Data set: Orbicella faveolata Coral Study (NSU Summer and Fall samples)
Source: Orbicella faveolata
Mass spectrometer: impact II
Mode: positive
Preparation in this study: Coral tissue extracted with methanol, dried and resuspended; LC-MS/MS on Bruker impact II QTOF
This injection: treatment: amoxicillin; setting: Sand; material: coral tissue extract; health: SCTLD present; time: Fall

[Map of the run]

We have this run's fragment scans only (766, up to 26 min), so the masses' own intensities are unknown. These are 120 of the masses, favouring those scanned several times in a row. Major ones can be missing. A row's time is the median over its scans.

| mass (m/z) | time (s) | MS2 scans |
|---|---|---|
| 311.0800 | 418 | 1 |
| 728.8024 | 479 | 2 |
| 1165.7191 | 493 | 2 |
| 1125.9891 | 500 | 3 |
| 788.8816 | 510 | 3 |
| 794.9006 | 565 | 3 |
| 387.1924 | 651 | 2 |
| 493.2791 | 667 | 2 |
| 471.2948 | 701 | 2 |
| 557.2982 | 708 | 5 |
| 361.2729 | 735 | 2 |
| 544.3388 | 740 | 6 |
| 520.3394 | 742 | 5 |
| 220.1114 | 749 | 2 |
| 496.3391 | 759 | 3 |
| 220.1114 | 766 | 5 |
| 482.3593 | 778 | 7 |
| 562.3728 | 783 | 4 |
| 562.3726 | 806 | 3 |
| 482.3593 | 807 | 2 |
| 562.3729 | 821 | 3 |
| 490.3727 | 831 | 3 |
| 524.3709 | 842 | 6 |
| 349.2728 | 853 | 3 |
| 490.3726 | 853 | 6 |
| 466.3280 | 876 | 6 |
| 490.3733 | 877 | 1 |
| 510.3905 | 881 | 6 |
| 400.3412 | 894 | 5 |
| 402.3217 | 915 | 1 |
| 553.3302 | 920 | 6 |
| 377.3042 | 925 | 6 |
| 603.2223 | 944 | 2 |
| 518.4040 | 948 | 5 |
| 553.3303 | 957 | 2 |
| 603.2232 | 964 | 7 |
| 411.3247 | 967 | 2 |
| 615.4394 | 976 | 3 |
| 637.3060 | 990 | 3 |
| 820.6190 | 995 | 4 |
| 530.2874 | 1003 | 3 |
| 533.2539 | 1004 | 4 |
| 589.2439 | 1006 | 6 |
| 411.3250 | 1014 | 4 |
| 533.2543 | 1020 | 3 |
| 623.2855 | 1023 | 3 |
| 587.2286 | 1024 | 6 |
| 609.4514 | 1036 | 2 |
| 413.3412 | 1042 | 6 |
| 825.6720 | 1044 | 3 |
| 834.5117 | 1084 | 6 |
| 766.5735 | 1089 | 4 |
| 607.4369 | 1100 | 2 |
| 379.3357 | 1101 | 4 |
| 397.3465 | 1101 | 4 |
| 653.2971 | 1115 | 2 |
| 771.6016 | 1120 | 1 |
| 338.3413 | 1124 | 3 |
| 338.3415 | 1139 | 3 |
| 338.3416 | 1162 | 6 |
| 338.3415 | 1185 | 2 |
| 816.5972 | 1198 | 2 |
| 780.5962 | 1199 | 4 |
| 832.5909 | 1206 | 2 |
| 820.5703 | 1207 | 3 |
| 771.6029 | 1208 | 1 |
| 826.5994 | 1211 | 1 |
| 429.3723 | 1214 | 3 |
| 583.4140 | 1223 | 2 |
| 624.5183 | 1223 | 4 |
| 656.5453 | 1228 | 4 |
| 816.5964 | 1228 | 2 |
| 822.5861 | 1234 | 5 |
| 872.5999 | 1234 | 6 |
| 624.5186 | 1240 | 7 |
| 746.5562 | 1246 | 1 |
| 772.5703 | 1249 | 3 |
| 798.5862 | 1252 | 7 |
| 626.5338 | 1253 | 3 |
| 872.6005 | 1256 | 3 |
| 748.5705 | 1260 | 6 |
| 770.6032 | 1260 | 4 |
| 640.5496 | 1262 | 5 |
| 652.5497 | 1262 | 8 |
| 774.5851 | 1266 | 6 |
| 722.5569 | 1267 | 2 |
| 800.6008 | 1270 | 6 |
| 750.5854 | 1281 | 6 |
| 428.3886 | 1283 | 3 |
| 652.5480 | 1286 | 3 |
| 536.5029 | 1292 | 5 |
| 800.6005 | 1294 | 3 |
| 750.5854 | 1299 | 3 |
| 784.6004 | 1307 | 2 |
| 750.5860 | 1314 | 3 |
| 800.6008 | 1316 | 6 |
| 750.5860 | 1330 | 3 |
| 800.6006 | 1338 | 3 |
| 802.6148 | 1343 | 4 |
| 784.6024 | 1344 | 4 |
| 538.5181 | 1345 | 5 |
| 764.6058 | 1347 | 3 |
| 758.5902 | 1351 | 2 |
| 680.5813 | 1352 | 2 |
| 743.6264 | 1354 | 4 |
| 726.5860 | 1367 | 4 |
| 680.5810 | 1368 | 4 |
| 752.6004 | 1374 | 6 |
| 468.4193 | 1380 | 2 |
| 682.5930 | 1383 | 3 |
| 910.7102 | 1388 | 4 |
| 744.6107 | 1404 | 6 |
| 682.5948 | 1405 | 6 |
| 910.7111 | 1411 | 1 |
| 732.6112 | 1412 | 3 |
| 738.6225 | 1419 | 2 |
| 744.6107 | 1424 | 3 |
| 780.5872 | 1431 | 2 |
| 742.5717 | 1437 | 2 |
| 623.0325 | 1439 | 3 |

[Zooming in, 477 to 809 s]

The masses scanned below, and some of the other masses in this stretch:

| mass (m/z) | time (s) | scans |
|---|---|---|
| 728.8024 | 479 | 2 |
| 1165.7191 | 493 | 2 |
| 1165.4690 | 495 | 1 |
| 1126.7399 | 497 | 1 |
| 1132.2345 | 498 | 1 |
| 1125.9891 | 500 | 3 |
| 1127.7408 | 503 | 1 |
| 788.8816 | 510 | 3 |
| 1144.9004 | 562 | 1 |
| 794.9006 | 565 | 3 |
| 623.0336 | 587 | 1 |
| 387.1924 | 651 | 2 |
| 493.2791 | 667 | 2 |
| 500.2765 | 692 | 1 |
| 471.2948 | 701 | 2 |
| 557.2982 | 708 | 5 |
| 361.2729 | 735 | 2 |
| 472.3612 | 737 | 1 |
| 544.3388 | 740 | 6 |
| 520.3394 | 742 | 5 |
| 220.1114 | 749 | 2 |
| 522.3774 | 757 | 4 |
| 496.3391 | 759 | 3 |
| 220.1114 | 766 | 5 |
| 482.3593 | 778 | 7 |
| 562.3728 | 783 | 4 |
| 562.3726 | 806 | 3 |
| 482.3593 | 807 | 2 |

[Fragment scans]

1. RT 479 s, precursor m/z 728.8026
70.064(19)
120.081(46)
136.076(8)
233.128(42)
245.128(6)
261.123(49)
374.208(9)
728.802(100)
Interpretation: By mass alone: 136.076 C8H10NO+, 120.081 C8H10N+, 70.064 C4H8N+. Often a marker: 136.076 (tyrosine immonium), 120.081 (phenylalanine immonium), 70.064 (proline immonium); isomers are possible.

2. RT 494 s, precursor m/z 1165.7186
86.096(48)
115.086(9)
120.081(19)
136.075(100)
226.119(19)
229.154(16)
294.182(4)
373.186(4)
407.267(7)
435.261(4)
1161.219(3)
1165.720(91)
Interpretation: By mass alone: 136.075 C8H10NO+, 120.081 C8H10N+, 115.086 C5H11N2O+, 86.096 C5H12N+. Often a marker: 136.075 (tyrosine immonium), 120.081 (phenylalanine immonium), 86.096 (leucine or isoleucine immonium); isomers are possible.

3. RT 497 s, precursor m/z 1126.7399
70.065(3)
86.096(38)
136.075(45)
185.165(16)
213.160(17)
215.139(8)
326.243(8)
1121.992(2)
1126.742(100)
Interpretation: By mass alone: 136.075 C8H10NO+, 86.096 C5H12N+, 70.065 C4H8N+. Often a marker: 136.075 (tyrosine immonium), 86.096 (leucine or isoleucine immonium); isomers are possible.

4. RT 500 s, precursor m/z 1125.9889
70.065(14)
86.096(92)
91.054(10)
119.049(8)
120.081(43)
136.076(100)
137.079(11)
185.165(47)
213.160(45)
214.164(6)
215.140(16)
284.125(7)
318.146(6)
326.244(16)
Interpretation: By mass alone: 136.076 C8H10NO+, 120.081 C8H10N+, 91.054 C7H7+, 86.096 C5H12N+, 70.065 C4H8N+. Often a marker: 136.076 (tyrosine immonium), 120.081 (phenylalanine immonium), 86.096 (leucine or isoleucine immonium); isomers are possible.

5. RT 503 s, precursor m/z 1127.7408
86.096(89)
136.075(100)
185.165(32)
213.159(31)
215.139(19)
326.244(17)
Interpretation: By mass alone: 136.075 C8H10NO+, 86.096 C5H12N+. Often a marker: 136.075 (tyrosine immonium), 86.096 (leucine or isoleucine immonium); isomers are possible.

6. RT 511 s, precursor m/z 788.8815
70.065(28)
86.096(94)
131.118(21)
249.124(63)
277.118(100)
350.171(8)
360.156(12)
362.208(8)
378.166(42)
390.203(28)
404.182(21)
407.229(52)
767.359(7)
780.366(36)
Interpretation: By mass alone: 131.118 C6H15N2O+, 86.096 C5H12N+, 70.065 C4H8N+. Often a marker: 86.096 (leucine or isoleucine immonium), 70.065 (proline immonium); isomers are possible.

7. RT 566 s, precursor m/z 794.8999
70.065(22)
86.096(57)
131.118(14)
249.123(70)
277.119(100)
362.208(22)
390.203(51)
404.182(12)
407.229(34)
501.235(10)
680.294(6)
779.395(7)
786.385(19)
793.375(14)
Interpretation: By mass alone: 131.118 C6H15N2O+, 86.096 C5H12N+, 70.065 C4H8N+. Often a marker: 86.096 (leucine or isoleucine immonium), 70.065 (proline immonium); isomers are possible.

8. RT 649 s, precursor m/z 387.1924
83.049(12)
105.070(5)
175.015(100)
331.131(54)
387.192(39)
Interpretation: Ion formula probably C21H27N2O5+. A better scan would help confirm this.

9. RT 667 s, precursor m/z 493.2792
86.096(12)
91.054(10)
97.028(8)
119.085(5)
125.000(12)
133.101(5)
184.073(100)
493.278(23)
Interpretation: By mass alone: 133.101 C10H13+, 91.054 C7H7+, 86.096 C5H12N+.

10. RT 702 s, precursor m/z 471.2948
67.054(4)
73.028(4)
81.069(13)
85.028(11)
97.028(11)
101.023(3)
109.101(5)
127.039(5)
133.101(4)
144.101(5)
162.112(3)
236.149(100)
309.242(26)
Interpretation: Possibly a dimer of the ion at 236.149. Mass differences fit C6H10O5 to 309.242. By mass alone: 144.101 C7H14NO2+, 97.028 C5H5O2+, 85.028 C4H5O2+, 81.069 C6H9+.

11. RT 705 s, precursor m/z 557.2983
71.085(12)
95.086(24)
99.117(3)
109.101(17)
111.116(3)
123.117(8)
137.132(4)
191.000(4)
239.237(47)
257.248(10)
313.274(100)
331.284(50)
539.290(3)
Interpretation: Tentatively the lipid SQMG 16:0 (C25H48O11S, [M+H]+).
Peaks:
- 331.284 C19H39O4+
- 313.274 C19H37O3+
- 239.237 C16H31O+
- 137.132 C10H17+
- 123.117 C9H15+
- 109.101 C8H13+
- 95.086 C7H11+
- 71.085 C5H11+

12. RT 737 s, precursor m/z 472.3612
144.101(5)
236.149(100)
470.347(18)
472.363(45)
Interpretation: Ion formula probably C26H50NO6+.
Peaks:
- 472.363 C26H50NO6+ precursor
- 236.149 C10H22NO5+
- 144.101 C7H14NO2+

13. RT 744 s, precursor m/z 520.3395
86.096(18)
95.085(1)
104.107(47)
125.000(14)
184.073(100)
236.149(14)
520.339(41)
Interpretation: [M+H]+ of LPC 18:2, C26H50NO7P (rule-based lipid annotation).
Peaks:
- 520.339 C26H51NO7P+ precursor
- 125.000 C2H6O4P+
- 104.107 C5H14NO+
- 86.096 C5H12N+

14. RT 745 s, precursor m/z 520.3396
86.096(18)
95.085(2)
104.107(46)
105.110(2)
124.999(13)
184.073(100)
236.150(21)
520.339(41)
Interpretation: Level 3: LPC 18:2 | C26H50NO7P | [M+H]+. The chain is known only by its carbons and double bonds.
Peaks:
- 520.339 C26H51NO7P+ precursor
- 124.999 C2H6O4P+
- 104.107 C5H14NO+
- 86.096 C5H12N+

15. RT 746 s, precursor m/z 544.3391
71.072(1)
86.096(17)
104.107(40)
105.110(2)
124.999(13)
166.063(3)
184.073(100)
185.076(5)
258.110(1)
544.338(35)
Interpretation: lysophosphatidylcholine; LPC 20:4; C28H50NO7P; [M+H]+. The chain is known only by its carbons and double bonds.
Peaks:
- 544.338 C28H51NO7P+ precursor
- 124.999 C2H6O4P+
- 104.107 C5H14NO+
- 86.096 C5H12N+

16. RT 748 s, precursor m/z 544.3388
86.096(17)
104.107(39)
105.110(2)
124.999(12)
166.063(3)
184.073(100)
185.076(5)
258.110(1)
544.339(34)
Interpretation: [M+H]+ of LPC 20:4, C28H50NO7P (rule-based lipid annotation). Double-bond position and branching are not determined.
Peaks:
- 544.339 C28H51NO7P+ precursor
- 124.999 C2H6O4P+
- 104.107 C5H14NO+
- 86.096 C5H12N+

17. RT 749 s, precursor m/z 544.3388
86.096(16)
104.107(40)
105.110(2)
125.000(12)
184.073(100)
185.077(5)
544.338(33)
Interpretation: LPC 20:4, C28H50NO7P, [M+H]+; lysophosphatidylcholine by its class-specific fragments. Double-bond position and branching are not determined.
Peaks:
- 544.338 C28H51NO7P+ precursor
- 125.000 C2H6O4P+
- 104.107 C5H14NO+
- 86.096 C5H12N+

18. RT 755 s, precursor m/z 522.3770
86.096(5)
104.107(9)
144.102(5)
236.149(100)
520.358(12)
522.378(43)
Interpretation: Level 3: LDGTS 20:4 | C30H51NO6 | [M+H]+.
Peaks:
- 522.378 C30H52NO6+ precursor
- 236.149 C10H22NO5+
- 144.102 C7H14NO2+

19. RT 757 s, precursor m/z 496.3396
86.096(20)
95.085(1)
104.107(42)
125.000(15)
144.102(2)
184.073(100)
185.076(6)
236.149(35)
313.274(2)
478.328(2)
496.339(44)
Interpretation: Fragments are those of a lysophosphatidylcholine. Mass fits LPC 16:0, C24H50NO7P, as [M+H]+. The spectrum gives chain length, not branching or attachment site.
Peaks:
- 496.339 C24H51NO7P+ precursor
- 125.000 C2H6O4P+
- 104.107 C5H14NO+
- 86.096 C5H12N+

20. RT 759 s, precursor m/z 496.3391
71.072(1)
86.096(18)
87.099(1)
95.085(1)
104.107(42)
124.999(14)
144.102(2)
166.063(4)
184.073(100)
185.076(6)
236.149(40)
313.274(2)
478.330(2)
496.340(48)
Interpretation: Fragments are those of a lysophosphatidylcholine. Mass fits LPC 16:0, C24H50NO7P, as [M+H]+. The spectrum gives chain length, not branching or attachment site.
Peaks:
- 496.340 C24H51NO7P+ precursor
- 124.999 C2H6O4P+
- 104.107 C5H14NO+
- 86.096 C5H12N+

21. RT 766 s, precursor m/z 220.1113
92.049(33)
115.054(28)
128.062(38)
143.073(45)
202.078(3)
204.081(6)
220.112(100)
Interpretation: [M+H]+ of C16H13N, probably N-phenyl-2H-naphthalen-1-imine, C1=Cc2ccccc2C(=Nc2ccccc2)C1. Class: Naphthalenes.
Possible structures for C16H13N [M+H]+ (probability):
- N-phenyl-2H-naphthalen-1-imine, C1=Cc2ccccc2C(=Nc2ccccc2)C1: 72%
- N-phenyl-1H-naphthalen-2-imine, C1=Cc2ccccc2CC1=Nc1ccccc1: 6%
- other: 22%
Peaks:
- 220.112 C16H14N+ precursor
- 143.073 C10H9N+•
- 128.062 C10H8+•
- 115.054 C9H7+
- 92.049 C6H6N+

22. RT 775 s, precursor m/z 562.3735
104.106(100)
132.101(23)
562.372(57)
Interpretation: Tentatively LDGCC 22:6, CCC=CCC=CCC=CCC=CCC=CCC=CCCC(=O)OCC(O)COC(OCC[N+](C)(C)C)C(=O)[O-] or a related isomer (C32H51NO7, [M+H]+). Class: Glycerolipids.
Peaks:
- 562.372 C32H52NO7+ precursor
- 132.101 C6H14NO2+
- 104.106 C5H14NO+

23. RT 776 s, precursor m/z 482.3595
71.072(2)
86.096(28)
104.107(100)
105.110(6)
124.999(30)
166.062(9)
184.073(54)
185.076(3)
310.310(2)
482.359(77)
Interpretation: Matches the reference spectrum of LPC O-16:0: C24H52NO6P, ion [M+H]+. The spectrum gives chain length, not branching or attachment site. (ether lysophosphatidylcholine).
Peaks:
- 482.359 C24H53NO6P+ precursor
- 166.062 C5H13NO3P+
- 124.999 C2H6O4P+
- 104.107 C5H14NO+
- 86.096 C5H12N+

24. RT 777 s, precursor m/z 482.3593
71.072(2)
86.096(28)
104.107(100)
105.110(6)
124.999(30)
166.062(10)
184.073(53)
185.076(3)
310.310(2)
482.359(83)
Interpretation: [M+H]+ of LPC O-16:0, C24H52NO6P; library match, given at the level the spectrum supports. Compound class: ether lysophosphatidylcholine.
Peaks:
- 482.359 C24H53NO6P+ precursor
- 166.062 C5H13NO3P+
- 124.999 C2H6O4P+
- 104.107 C5H14NO+
- 86.096 C5H12N+

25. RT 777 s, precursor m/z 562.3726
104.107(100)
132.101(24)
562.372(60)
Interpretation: Tentatively LDGCC 22:6, CCC=CCC=CCC=CCC=CCC=CCC=CCCC(=O)OCC(O)COC(OCC[N+](C)(C)C)C(=O)[O-] or a related isomer (C32H51NO7, [M+H]+).
Peaks:
- 562.372 C32H52NO7+ precursor
- 132.101 C6H14NO2+
- 104.107 C5H14NO+

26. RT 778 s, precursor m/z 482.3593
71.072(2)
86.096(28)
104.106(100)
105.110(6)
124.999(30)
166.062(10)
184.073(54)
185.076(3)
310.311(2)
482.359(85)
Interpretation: [M+H]+ of LPC O-16:0, C24H52NO6P; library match, given at the level the spectrum supports. Class: ether lysophosphatidylcholine.
Peaks:
- 482.359 C24H53NO6P+ precursor
- 166.062 C5H13NO3P+
- 124.999 C2H6O4P+
- 104.106 C5H14NO+
- 86.096 C5H12N+

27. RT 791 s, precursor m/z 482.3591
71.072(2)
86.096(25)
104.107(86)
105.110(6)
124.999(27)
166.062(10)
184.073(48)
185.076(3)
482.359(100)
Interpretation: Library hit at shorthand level: LPC O-16:0 | C24H52NO6P | [M+H]+.
Peaks:
- 482.359 C24H53NO6P+ precursor
- 166.062 C5H13NO3P+
- 124.999 C2H6O4P+
- 104.107 C5H14NO+
- 86.096 C5H12N+

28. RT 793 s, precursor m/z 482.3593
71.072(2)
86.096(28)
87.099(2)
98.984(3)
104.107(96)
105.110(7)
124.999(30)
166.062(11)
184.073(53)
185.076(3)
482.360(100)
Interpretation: LPC O-16:0, C24H52NO6P, [M+H]+ (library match).
Peaks:
- 482.360 C24H53NO6P+ precursor
- 166.062 C5H13NO3P+
- 124.999 C2H6O4P+
- 104.107 C5H14NO+
- 98.984 H4O4P+
- 86.096 C5H12N+

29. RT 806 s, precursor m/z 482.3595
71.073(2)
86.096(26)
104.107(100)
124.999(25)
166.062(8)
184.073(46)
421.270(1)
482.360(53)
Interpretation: LPC O-16:0, C24H52NO6P, [M+H]+ (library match). Branching and the place of the chain on the backbone are not determined. Belongs to ether lysophosphatidylcholine.
Peaks:
- 482.360 C24H53NO6P+ precursor
- 166.062 C5H13NO3P+
- 124.999 C2H6O4P+
- 104.107 C5H14NO+
- 86.096 C5H12N+

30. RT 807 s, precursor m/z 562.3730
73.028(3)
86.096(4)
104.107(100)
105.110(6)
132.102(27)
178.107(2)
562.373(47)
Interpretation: Tentatively LDGCC 22:6, CCC=CCC=CCC=CCC=CCC=CCC=CCCC(=O)OCC(O)COC(OCC[N+](C)(C)C)C(=O)[O-] or a related isomer (C32H51NO7, [M+H]+).
Peaks:
- 562.373 C32H52NO7+ precursor
- 132.102 C6H14NO2+
- 104.107 C5H14NO+
- 86.096 C5H12N+

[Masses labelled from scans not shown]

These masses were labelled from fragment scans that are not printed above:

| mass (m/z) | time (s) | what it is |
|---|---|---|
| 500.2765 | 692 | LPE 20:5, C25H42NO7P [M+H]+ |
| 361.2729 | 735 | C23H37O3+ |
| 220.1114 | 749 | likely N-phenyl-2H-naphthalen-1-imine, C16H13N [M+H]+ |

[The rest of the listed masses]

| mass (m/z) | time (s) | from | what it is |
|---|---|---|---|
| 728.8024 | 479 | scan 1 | unknown |
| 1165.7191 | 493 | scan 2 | unknown |
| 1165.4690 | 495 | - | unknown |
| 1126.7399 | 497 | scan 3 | unknown |
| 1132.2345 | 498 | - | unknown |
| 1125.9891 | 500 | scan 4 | unknown |
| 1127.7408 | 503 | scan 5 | unknown |
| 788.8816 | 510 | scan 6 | unknown |
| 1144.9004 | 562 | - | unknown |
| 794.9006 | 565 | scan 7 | unknown |
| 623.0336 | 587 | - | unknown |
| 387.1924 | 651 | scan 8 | tentatively C21H27N2O5+ |
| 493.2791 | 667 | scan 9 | unknown |
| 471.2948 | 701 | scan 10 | unknown |
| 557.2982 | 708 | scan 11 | tentatively SQMG 16:0, C25H48O11S [M+H]+ |
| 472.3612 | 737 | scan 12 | tentatively C26H50NO6+ |
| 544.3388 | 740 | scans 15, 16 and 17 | LPC 20:4, C28H50NO7P [M+H]+ |
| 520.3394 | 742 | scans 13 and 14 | LPC 18:2, C26H50NO7P [M+H]+ |
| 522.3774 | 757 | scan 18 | LDGTS 20:4, C30H51NO6 [M+H]+ |
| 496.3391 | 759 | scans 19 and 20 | LPC 16:0, C24H50NO7P [M+H]+ |
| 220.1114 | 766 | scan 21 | likely N-phenyl-2H-naphthalen-1-imine, C16H13N [M+H]+ |
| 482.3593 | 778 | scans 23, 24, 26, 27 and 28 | putatively LPC O-16:0, C24H52NO6P [M+H]+ |
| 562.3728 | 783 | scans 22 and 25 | tentatively LDGCC 22:6 or an isomer, C32H51NO7 [M+H]+ |
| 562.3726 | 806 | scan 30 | tentatively LDGCC 22:6 or an isomer, C32H51NO7 [M+H]+ |
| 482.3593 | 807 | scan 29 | putatively LPC O-16:0, C24H52NO6P [M+H]+ |